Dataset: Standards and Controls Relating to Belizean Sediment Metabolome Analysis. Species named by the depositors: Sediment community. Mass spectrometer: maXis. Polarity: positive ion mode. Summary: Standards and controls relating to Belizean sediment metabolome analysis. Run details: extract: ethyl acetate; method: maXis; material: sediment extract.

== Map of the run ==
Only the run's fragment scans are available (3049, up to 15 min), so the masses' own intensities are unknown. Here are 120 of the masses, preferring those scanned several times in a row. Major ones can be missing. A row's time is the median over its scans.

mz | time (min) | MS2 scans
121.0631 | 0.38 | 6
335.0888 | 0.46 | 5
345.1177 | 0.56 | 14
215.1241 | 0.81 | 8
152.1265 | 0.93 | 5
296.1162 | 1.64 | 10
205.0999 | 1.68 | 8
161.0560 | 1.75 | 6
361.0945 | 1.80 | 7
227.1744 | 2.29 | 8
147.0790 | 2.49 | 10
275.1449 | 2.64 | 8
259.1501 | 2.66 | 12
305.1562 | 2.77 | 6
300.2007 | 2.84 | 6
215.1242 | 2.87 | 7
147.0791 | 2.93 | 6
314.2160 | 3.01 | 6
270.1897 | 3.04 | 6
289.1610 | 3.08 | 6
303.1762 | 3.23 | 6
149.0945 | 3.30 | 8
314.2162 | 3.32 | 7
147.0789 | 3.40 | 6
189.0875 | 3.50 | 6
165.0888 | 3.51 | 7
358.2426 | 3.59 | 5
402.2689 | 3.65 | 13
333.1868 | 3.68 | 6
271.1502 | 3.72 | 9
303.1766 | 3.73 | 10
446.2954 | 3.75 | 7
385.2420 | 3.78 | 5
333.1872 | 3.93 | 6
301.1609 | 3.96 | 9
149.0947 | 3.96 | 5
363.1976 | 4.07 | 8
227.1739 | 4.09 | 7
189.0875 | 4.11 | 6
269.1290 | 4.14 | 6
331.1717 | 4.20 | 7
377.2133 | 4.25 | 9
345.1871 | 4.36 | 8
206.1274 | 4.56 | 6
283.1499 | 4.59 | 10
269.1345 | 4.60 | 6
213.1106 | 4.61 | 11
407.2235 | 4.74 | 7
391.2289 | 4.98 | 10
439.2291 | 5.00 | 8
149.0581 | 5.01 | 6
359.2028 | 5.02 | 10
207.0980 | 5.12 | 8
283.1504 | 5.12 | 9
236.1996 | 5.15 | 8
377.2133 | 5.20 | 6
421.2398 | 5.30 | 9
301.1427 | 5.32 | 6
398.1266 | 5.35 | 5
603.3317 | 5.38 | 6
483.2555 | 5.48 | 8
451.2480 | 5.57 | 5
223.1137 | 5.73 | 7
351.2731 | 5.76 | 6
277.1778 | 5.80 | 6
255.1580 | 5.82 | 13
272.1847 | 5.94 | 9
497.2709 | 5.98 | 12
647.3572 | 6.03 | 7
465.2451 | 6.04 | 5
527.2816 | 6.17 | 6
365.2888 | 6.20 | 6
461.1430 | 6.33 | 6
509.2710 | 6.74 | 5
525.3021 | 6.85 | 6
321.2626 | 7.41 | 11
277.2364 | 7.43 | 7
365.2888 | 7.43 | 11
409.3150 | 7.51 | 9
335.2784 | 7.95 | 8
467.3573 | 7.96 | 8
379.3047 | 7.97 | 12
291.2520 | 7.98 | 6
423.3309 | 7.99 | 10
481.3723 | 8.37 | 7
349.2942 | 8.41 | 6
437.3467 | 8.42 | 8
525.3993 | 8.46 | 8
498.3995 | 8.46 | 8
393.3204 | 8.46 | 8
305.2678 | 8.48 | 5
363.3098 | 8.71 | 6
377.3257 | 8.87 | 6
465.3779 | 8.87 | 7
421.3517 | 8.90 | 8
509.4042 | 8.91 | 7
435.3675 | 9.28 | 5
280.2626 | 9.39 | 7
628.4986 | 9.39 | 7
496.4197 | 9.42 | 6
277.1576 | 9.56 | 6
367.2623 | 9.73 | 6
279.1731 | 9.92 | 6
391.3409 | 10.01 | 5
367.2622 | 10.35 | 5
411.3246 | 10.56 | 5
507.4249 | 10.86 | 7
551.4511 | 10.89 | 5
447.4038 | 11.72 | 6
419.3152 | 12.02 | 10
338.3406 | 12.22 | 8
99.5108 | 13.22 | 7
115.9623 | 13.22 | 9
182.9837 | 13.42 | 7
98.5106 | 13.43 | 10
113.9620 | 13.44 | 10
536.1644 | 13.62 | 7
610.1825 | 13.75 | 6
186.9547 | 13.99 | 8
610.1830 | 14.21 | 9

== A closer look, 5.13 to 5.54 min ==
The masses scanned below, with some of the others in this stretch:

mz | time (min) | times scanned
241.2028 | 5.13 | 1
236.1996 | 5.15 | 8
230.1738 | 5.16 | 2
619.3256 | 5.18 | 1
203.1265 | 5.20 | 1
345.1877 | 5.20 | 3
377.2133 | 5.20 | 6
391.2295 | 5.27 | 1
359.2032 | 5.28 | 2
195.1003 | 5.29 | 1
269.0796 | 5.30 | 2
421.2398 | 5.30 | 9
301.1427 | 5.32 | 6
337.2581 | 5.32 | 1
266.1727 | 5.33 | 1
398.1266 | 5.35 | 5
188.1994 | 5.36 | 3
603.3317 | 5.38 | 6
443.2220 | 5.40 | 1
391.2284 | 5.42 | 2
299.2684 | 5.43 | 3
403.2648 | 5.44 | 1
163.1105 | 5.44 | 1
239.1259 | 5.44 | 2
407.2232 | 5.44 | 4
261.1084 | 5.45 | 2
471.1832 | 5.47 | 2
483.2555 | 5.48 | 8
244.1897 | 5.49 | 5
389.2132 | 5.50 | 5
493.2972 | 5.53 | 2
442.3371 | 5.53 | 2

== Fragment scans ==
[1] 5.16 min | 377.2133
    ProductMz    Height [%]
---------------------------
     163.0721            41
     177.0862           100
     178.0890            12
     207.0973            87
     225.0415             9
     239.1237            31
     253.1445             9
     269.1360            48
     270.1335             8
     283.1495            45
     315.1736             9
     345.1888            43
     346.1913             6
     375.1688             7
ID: C14H28N6O6, [M+H]+: COCN(CO)c1nc(N(COC)COC)nc(N(COC)COC)n1 or an isomer (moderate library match).
Peak assignments:
163.0721 C6H7N6+
207.0973 C8H11N6O+
239.1237 C11H17N3O3+•
269.1360 C12H19N3O4+•
283.1495 C11H19N6O3+

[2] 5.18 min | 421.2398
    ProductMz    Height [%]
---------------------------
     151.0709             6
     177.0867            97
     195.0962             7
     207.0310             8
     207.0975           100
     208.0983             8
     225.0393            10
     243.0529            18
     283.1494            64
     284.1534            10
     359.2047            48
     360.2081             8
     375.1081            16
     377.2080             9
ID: [M+H]+ of C16H32N6O7, probably COCOCN(COC)c1nc(N(COC)COC)nc(N(COC)COC)n1. (p = 0.72). Likely class: Organonitrogen compounds.
Ranked candidates for C16H32N6O7 [M+H]+:
COCOCN(COC)c1nc(N(COC)COC)nc(N(COC)COC)n1 (72%)
none of these (28%)
Peak assignments:
195.0962 C6H15N2O5+
207.0975 C8H11N6O+
283.1494 C13H21N3O4+•

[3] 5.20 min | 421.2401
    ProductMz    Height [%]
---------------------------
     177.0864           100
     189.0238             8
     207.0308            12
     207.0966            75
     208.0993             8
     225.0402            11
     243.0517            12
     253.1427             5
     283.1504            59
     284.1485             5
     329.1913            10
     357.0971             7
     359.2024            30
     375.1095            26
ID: [M+H]+ of C16H32N6O7, probably COCOCN(COC)c1nc(N(COC)COC)nc(N(COC)COC)n1. (p = 0.72). Likely class: Organonitrogen compounds.
Ranked candidates for C16H32N6O7 [M+H]+:
COCOCN(COC)c1nc(N(COC)COC)nc(N(COC)COC)n1 (72%)
none of these (28%)
Peak assignments:
189.0238 C4H5N4O5+
225.0402 C13H7NO3+•
283.1504 C13H21N3O4+•
329.1913 C13H25N6O4+ loss of C3H8O3

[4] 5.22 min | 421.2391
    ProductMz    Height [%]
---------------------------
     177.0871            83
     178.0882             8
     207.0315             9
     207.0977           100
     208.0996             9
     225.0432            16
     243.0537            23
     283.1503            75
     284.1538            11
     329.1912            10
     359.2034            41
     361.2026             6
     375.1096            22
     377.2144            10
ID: [M+H]+ of C16H32N6O7, probably COCOCN(COC)c1nc(N(COC)COC)nc(N(COC)COC)n1. (p = 0.72). Likely class: Organonitrogen compounds.
Ranked candidates for C16H32N6O7 [M+H]+:
COCOCN(COC)c1nc(N(COC)COC)nc(N(COC)COC)n1 (72%)
none of these (28%)
Peak assignments:
177.0871 C7H9N6+
207.0977 C8H11N6O+
283.1503 C13H21N3O4+•
329.1912 C13H25N6O4+ loss of C3H8O3

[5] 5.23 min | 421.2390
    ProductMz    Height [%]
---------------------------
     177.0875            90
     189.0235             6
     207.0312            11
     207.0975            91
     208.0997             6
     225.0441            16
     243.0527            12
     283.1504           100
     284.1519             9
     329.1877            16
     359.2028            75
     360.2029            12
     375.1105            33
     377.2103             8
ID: [M+H]+ of C16H32N6O7, probably COCOCN(COC)c1nc(N(COC)COC)nc(N(COC)COC)n1. (p = 0.72).
Ranked candidates for C16H32N6O7 [M+H]+:
COCOCN(COC)c1nc(N(COC)COC)nc(N(COC)COC)n1 (72%)
none of these (28%)
Peak assignments:
177.0875 C7H9N6+
189.0235 C4H5N4O5+
207.0975 C8H11N6O+
283.1504 C13H21N3O4+•
377.2103 C14H29N6O6+ loss of C2H4O

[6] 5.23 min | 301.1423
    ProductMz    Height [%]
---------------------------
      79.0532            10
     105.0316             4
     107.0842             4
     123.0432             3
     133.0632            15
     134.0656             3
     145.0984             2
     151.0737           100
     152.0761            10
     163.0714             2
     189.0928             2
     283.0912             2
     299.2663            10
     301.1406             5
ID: Composition C18H21O4+; not identified further. (p = 0.99). Likely class: Benzene and substituted derivatives.
Peak assignments:
79.0532 C6H7+
107.0842 C8H11+
133.0632 C9H9O+
151.0737 C9H11O2+
301.1406 C18H21O4+ (precursor)

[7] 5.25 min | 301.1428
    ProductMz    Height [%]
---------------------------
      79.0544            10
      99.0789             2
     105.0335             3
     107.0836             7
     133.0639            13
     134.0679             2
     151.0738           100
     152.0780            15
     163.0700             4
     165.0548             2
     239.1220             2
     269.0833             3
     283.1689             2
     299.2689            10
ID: Possibly a dimer of the ion at 151.0738. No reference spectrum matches. Ranked ion formulas (unconfirmed): C18H21O4+ 0.75. If C18H21O4+: assigned product ions: 151.0738 C9H11O2+, 133.0639 C9H9O+, 79.0544 C6H7+.

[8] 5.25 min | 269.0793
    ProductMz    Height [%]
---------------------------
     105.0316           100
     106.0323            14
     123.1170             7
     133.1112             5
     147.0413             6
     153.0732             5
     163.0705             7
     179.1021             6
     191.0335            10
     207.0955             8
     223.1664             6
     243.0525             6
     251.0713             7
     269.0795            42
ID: Best ion formula, uncertain: C16H13O4+. A better scan would help confirm this. Much of the strong signal is not assigned to this ion.

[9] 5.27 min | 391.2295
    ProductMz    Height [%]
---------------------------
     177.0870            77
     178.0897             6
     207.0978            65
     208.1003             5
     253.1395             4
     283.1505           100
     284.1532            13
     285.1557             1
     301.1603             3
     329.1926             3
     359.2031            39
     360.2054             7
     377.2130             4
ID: Neutral formula C15H30N6O6 ([M+H]+); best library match Hexa(methoxymethyl)melamine, SMILES COCN(COC)c1nc(N(COC)COC)nc(N(COC)COC)n1. No standard was run, so an isomer is possible.
Peak assignments:
177.0870 C7H9N6+
207.0978 C8H11N6O+
283.1505 C13H21N3O4+•
301.1603 C11H21N6O4+ loss of C4H10O2
377.2130 C14H29N6O6+ loss of CH2

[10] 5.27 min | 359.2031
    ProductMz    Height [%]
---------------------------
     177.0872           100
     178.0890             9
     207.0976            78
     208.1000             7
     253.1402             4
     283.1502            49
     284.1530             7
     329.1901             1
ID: Comes out with scan 1, and the two masses fit one molecule, C14H28N6O6, as [M+H]+ there and [M+H-H2O]+ here. So this ion is probably C14H27N6O5+.
Peak assignments:
177.0872 C7H9N6+
283.1502 C11H19N6O3+ loss of C3H8O2

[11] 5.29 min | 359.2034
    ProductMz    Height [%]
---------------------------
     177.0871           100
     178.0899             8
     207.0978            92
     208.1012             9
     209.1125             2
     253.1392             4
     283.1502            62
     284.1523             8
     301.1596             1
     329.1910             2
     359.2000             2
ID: Comes out with scan 1, and together they fit one molecule, C14H28N6O6, as [M+H]+ there and [M+H-H2O]+ here. The ion is then C14H27N6O5+.
Peak assignments:
177.0871 C7H9N6+
207.0978 C10H13N3O2+•
253.1392 C10H17N6O2+
283.1502 C11H19N6O3+ loss of C3H8O2
359.2000 C14H27N6O5+ (precursor)

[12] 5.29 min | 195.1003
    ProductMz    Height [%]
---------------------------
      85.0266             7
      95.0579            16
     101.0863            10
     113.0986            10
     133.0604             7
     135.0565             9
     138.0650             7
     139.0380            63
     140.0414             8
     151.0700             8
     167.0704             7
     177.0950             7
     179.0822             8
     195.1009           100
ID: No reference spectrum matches. No formula scored well. Losses from the precursor: C4H8 to 139.0380. Small ions: 139.0380 C7H7O3+, 138.0650 C6H8N3O+.

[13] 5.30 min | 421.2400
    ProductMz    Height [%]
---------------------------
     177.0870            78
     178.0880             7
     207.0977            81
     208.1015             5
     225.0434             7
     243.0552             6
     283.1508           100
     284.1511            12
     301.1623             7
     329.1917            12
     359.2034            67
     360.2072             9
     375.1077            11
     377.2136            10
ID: [M+H]+ of C16H32N6O7, probably COCOCN(COC)c1nc(N(COC)COC)nc(N(COC)COC)n1. (p = 0.73). Likely class: Organonitrogen compounds.
Ranked candidates for C16H32N6O7 [M+H]+:
COCOCN(COC)c1nc(N(COC)COC)nc(N(COC)COC)n1 (73%)
none of these (27%)
Peak assignments:
177.0870 C7H9N6+
207.0977 C8H11N6O+
329.1917 C13H25N6O4+ loss of C3H8O3

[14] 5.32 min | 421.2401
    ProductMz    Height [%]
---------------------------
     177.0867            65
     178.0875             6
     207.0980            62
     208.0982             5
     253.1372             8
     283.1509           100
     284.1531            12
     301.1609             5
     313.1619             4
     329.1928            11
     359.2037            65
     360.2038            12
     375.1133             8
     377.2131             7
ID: [M+H]+ of C16H32N6O7, probably COCOCN(COC)c1nc(N(COC)COC)nc(N(COC)COC)n1. (p = 0.74).
Ranked candidates for C16H32N6O7 [M+H]+:
COCOCN(COC)c1nc(N(COC)COC)nc(N(COC)COC)n1 (74%)
none of these (26%)
Peak assignments:
177.0867 C7H9N6+
207.0980 C8H11N6O+
253.1372 C9H21N2O6+
329.1928 C15H27N3O5+•

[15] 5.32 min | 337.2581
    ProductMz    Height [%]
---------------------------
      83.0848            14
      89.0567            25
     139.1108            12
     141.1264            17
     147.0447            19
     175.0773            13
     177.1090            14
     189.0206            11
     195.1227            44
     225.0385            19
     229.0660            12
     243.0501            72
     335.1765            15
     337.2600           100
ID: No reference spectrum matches. No formula scored well. Small ions: 83.0848 C6H11+.

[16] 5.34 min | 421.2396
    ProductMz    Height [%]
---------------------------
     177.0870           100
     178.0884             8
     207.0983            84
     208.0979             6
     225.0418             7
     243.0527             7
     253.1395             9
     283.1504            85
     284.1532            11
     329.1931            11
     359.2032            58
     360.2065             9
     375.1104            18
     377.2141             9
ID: [M+H]+ of C16H32N6O7, probably COCOCN(COC)c1nc(N(COC)COC)nc(N(COC)COC)n1. (p = 0.74). Likely class: Organonitrogen compounds.
Ranked candidates for C16H32N6O7 [M+H]+:
COCOCN(COC)c1nc(N(COC)COC)nc(N(COC)COC)n1 (74%)
none of these (26%)
Peak assignments:
177.0870 C7H9N6+
207.0983 C8H11N6O+
283.1504 C13H21N3O4+•
329.1931 C15H27N3O5+•

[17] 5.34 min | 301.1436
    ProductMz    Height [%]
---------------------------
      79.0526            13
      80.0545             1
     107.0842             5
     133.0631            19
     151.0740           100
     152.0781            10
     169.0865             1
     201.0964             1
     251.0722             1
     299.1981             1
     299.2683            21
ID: Composition C18H21O4+; not identified further. (p = 0.99). Likely class: Benzene and substituted derivatives.
Peak assignments:
107.0842 C8H11+
133.0631 C9H9O+
151.0740 C9H11O2+

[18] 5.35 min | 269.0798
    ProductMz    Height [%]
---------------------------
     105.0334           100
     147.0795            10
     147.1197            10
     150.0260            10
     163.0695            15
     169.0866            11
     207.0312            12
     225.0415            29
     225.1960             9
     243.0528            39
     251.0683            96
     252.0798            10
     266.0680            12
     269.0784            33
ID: Composition C16H13O4+; not identified further. (p = 0.96).
Peak assignments:
105.0334 C7H5O+
251.0683 C16H11O3+ loss of H2O
269.0784 C16H13O4+ (precursor)

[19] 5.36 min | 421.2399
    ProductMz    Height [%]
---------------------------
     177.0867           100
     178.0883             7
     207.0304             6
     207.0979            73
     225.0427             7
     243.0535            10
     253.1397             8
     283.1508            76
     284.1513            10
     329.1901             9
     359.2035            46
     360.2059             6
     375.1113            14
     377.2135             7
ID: [M+H]+ of C16H32N6O7, probably COCOCN(COC)c1nc(N(COC)COC)nc(N(COC)COC)n1. (p = 0.74).
Ranked candidates for C16H32N6O7 [M+H]+:
COCOCN(COC)c1nc(N(COC)COC)nc(N(COC)COC)n1 (74%)
none of these (26%)
Peak assignments:
207.0979 C8H11N6O+
329.1901 C13H25N6O4+ loss of C3H8O3

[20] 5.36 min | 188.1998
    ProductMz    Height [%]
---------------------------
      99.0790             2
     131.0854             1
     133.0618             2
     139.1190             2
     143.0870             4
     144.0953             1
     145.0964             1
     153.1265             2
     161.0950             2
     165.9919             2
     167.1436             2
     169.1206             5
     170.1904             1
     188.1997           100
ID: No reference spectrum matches. No formula scored well.

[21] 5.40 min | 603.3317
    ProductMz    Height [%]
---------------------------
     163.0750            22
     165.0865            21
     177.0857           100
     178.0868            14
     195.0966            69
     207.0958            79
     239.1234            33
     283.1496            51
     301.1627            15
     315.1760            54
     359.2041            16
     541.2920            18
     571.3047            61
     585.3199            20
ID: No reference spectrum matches. No formula scored well. Losses from the precursor: H2O to 585.3199, CH4O to 571.3047.

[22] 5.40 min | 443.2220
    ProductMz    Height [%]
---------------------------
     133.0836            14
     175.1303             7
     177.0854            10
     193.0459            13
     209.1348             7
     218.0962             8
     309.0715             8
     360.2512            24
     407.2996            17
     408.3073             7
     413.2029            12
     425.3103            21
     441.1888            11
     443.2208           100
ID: Composition C16H32N6NaO7+; not identified further. Another ion of the same compound would help confirm this.

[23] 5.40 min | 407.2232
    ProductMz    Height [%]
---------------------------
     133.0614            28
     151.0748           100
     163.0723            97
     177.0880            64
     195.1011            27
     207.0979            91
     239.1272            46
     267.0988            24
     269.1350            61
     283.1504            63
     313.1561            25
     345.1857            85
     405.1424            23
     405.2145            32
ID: Best ion formula, uncertain: C15H31N6O7+. Another ion of the same compound would help confirm this. (p = 0.69).
Peak assignments:
151.0748 C9H11O2+
163.0723 C6H7N6+
177.0880 C7H9N6+
195.1011 C11H15O3+
207.0979 C8H11N6O+
269.1350 C12H19N3O4+•
283.1504 C13H21N3O4+•
345.1857 C13H25N6O5+ loss of C2H6O2

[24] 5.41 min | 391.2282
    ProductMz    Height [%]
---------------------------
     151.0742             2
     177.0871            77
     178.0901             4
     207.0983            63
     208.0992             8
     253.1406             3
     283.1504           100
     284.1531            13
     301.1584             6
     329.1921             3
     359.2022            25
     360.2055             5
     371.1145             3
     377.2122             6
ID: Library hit: Hexa(methoxymethyl)melamine; C15H30N6O6; [M+H]+; c1(N(COC)COC)nc(N(COC)COC)nc(N(COC)COC)n1. Belongs to Organic nitrogen compounds / Organonitrogen compounds.
Peak assignments:
177.0871 C7H9N6+
207.0983 C8H11N6O+
283.1504 C13H21N3O4+•
359.2022 C14H27N6O5+ loss of CH4O
377.2122 C14H29N6O6+ loss of CH2

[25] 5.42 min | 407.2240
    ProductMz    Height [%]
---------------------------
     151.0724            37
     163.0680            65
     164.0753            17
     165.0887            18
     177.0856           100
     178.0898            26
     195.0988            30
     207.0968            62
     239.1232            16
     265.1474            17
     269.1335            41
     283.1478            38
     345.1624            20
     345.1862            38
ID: Best ion formula, uncertain: C15H31N6O7+. Another ion of the same compound would help confirm this. (p = 0.86).
Peak assignments:
165.0887 C8H11N3O+•
177.0856 C6H13N2O4+
195.0988 C9H13N3O2+•
269.1335 C9H21N2O7+
283.1478 C10H23N2O7+
345.1862 C13H25N6O5+ loss of C2H6O2

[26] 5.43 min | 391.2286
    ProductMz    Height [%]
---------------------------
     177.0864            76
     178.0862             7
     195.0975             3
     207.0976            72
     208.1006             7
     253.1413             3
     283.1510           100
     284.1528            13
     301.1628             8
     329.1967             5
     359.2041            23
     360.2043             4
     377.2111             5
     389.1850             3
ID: Level 2: Hexa(methoxymethyl)melamine | C15H30N6O6 | [M+H]+ | COCN(COC)c1nc(N(COC)COC)nc(N(COC)COC)n1 Stereochemistry is not determined. (Organic nitrogen compounds > Organonitrogen compounds).
Peak assignments:
207.0976 C8H11N6O+
283.1510 C13H21N3O4+•
377.2111 C14H29N6O6+ loss of CH2

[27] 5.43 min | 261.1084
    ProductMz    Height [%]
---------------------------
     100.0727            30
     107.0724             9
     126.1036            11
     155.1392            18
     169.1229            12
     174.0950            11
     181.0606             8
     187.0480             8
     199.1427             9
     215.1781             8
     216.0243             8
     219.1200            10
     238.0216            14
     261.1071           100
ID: Best ion formula, uncertain: C13H18NaO4+. Another ion of the same compound would help confirm this.

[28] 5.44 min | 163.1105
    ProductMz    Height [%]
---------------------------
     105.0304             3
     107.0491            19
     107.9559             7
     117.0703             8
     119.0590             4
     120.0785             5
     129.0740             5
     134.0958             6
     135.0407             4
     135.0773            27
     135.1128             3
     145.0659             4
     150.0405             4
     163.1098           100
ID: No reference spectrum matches. No formula scored well. Small ions: 134.0958 C9H12N+, 119.0590 C7H7N2+, 107.0491 C7H7O+.

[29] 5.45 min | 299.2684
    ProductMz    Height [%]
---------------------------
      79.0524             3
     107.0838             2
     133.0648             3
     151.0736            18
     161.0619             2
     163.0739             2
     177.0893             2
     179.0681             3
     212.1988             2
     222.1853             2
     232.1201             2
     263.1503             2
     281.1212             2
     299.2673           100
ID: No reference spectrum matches. Ranked ion formulas (unconfirmed): C17H35N2O2+ 0.24.

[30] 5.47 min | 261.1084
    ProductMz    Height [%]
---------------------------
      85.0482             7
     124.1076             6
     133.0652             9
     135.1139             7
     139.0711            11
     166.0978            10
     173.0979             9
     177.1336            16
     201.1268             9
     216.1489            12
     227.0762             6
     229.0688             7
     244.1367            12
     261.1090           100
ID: Best ion formula, uncertain: C13H18NaO4+. Another ion of the same compound would help confirm this.

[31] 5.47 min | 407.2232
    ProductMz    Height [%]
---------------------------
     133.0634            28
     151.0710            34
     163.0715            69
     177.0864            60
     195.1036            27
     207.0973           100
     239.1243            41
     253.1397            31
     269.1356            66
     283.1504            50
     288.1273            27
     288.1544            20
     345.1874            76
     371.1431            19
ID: Best ion formula, uncertain: C15H31N6O7+. Another ion of the same compound would help confirm this. (p = 0.79).
Peak assignments:
133.0634 C9H9O+
163.0715 C6H7N6+
207.0973 C8H11N6O+
239.1243 C11H17N3O3+•
253.1397 C12H19N3O3+•
283.1504 C13H21N3O4+•
288.1273 C10H18N5O5+

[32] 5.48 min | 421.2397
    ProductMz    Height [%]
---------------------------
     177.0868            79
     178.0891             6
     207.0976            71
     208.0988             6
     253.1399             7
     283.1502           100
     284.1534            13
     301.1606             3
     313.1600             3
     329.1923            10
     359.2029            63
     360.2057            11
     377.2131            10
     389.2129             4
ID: [M+H]+ of C16H32N6O7, probably COCOCN(COC)c1nc(N(COC)COC)nc(N(COC)COC)n1. (p = 0.74). Likely class: Organonitrogen compounds.
Ranked candidates for C16H32N6O7 [M+H]+:
COCOCN(COC)c1nc(N(COC)COC)nc(N(COC)COC)n1 (74%)
none of these (26%)
Peak assignments:
177.0868 C7H9N6+
207.0976 C8H11N6O+
283.1502 C13H21N3O4+•

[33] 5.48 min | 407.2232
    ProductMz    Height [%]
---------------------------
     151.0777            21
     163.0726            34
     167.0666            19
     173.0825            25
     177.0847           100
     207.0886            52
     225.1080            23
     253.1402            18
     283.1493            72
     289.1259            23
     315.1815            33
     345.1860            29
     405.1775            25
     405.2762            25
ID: Best ion formula, uncertain: C15H31N6O7+. Another ion of the same compound would help confirm this.

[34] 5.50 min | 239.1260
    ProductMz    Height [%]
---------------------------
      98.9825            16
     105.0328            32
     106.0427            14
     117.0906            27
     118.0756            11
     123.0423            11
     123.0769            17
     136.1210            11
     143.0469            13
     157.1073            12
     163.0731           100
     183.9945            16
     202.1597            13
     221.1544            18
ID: Composition C13H19O4+; not identified further. A better scan would help confirm this. Much of the strong signal is not assigned to this ion.

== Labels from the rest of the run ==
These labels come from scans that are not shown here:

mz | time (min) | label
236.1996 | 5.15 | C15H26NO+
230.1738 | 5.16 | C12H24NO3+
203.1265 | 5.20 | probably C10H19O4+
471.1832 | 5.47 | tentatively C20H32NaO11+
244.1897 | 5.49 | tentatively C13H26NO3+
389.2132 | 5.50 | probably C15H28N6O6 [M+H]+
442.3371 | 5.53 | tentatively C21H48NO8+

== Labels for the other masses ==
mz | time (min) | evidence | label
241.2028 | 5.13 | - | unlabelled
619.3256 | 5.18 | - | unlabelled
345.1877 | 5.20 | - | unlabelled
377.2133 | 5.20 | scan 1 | tentatively COCN(CO)c1nc(N(COC)COC)nc(N(COC)COC)n1 or an isomer, C14H28N6O6 [M+H]+, usually a lab contaminant
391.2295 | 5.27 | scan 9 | putatively Hexa(methoxymethyl)melamine, C15H30N6O6 [M+H]+, usually a lab contaminant
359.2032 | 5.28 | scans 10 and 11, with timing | probably [M+H-H2O]+ of the molecule that gives 377.2133 (tentatively COCN(CO)c1nc(N(COC)COC)nc(N(COC)COC)n1 or an isomer), usually a lab contaminant
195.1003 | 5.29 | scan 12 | unlabelled
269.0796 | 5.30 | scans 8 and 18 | tentatively C16H13O4+ (the spectrum may be mixed)
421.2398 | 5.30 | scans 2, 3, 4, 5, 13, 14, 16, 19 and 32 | likely COCOCN(COC)c1nc(N(COC)COC)nc(N(COC)COC)n1, C16H32N6O7 [M+H]+, usually a lab contaminant
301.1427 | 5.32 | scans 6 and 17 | C18H21O4+
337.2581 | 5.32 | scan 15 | unlabelled
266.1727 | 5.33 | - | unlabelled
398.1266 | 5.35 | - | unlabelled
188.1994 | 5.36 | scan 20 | unlabelled
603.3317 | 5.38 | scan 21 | unlabelled
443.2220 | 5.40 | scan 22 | probably C16H32N6NaO7+
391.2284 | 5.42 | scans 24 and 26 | putatively Hexa(methoxymethyl)melamine, C15H30N6O6 [M+H]+, usually a lab contaminant
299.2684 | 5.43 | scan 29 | unlabelled
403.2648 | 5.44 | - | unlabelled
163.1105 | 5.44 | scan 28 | unlabelled
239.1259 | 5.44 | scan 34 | probably C13H19O4+ (the spectrum may be mixed)
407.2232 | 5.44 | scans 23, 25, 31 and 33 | tentatively C15H31N6O7+
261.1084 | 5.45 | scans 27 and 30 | tentatively C13H18NaO4+
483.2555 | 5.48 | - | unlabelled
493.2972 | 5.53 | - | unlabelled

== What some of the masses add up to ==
- At 5.20 min, 2 masses probably come from one molecule, tentatively COCN(CO)c1nc(N(COC)COC)nc(N(COC)COC)n1 or an isomer (C14H28N6O6), usually a lab contaminant: 377.2133 [M+H]+ and 359.2032 [M+H-H2O]+.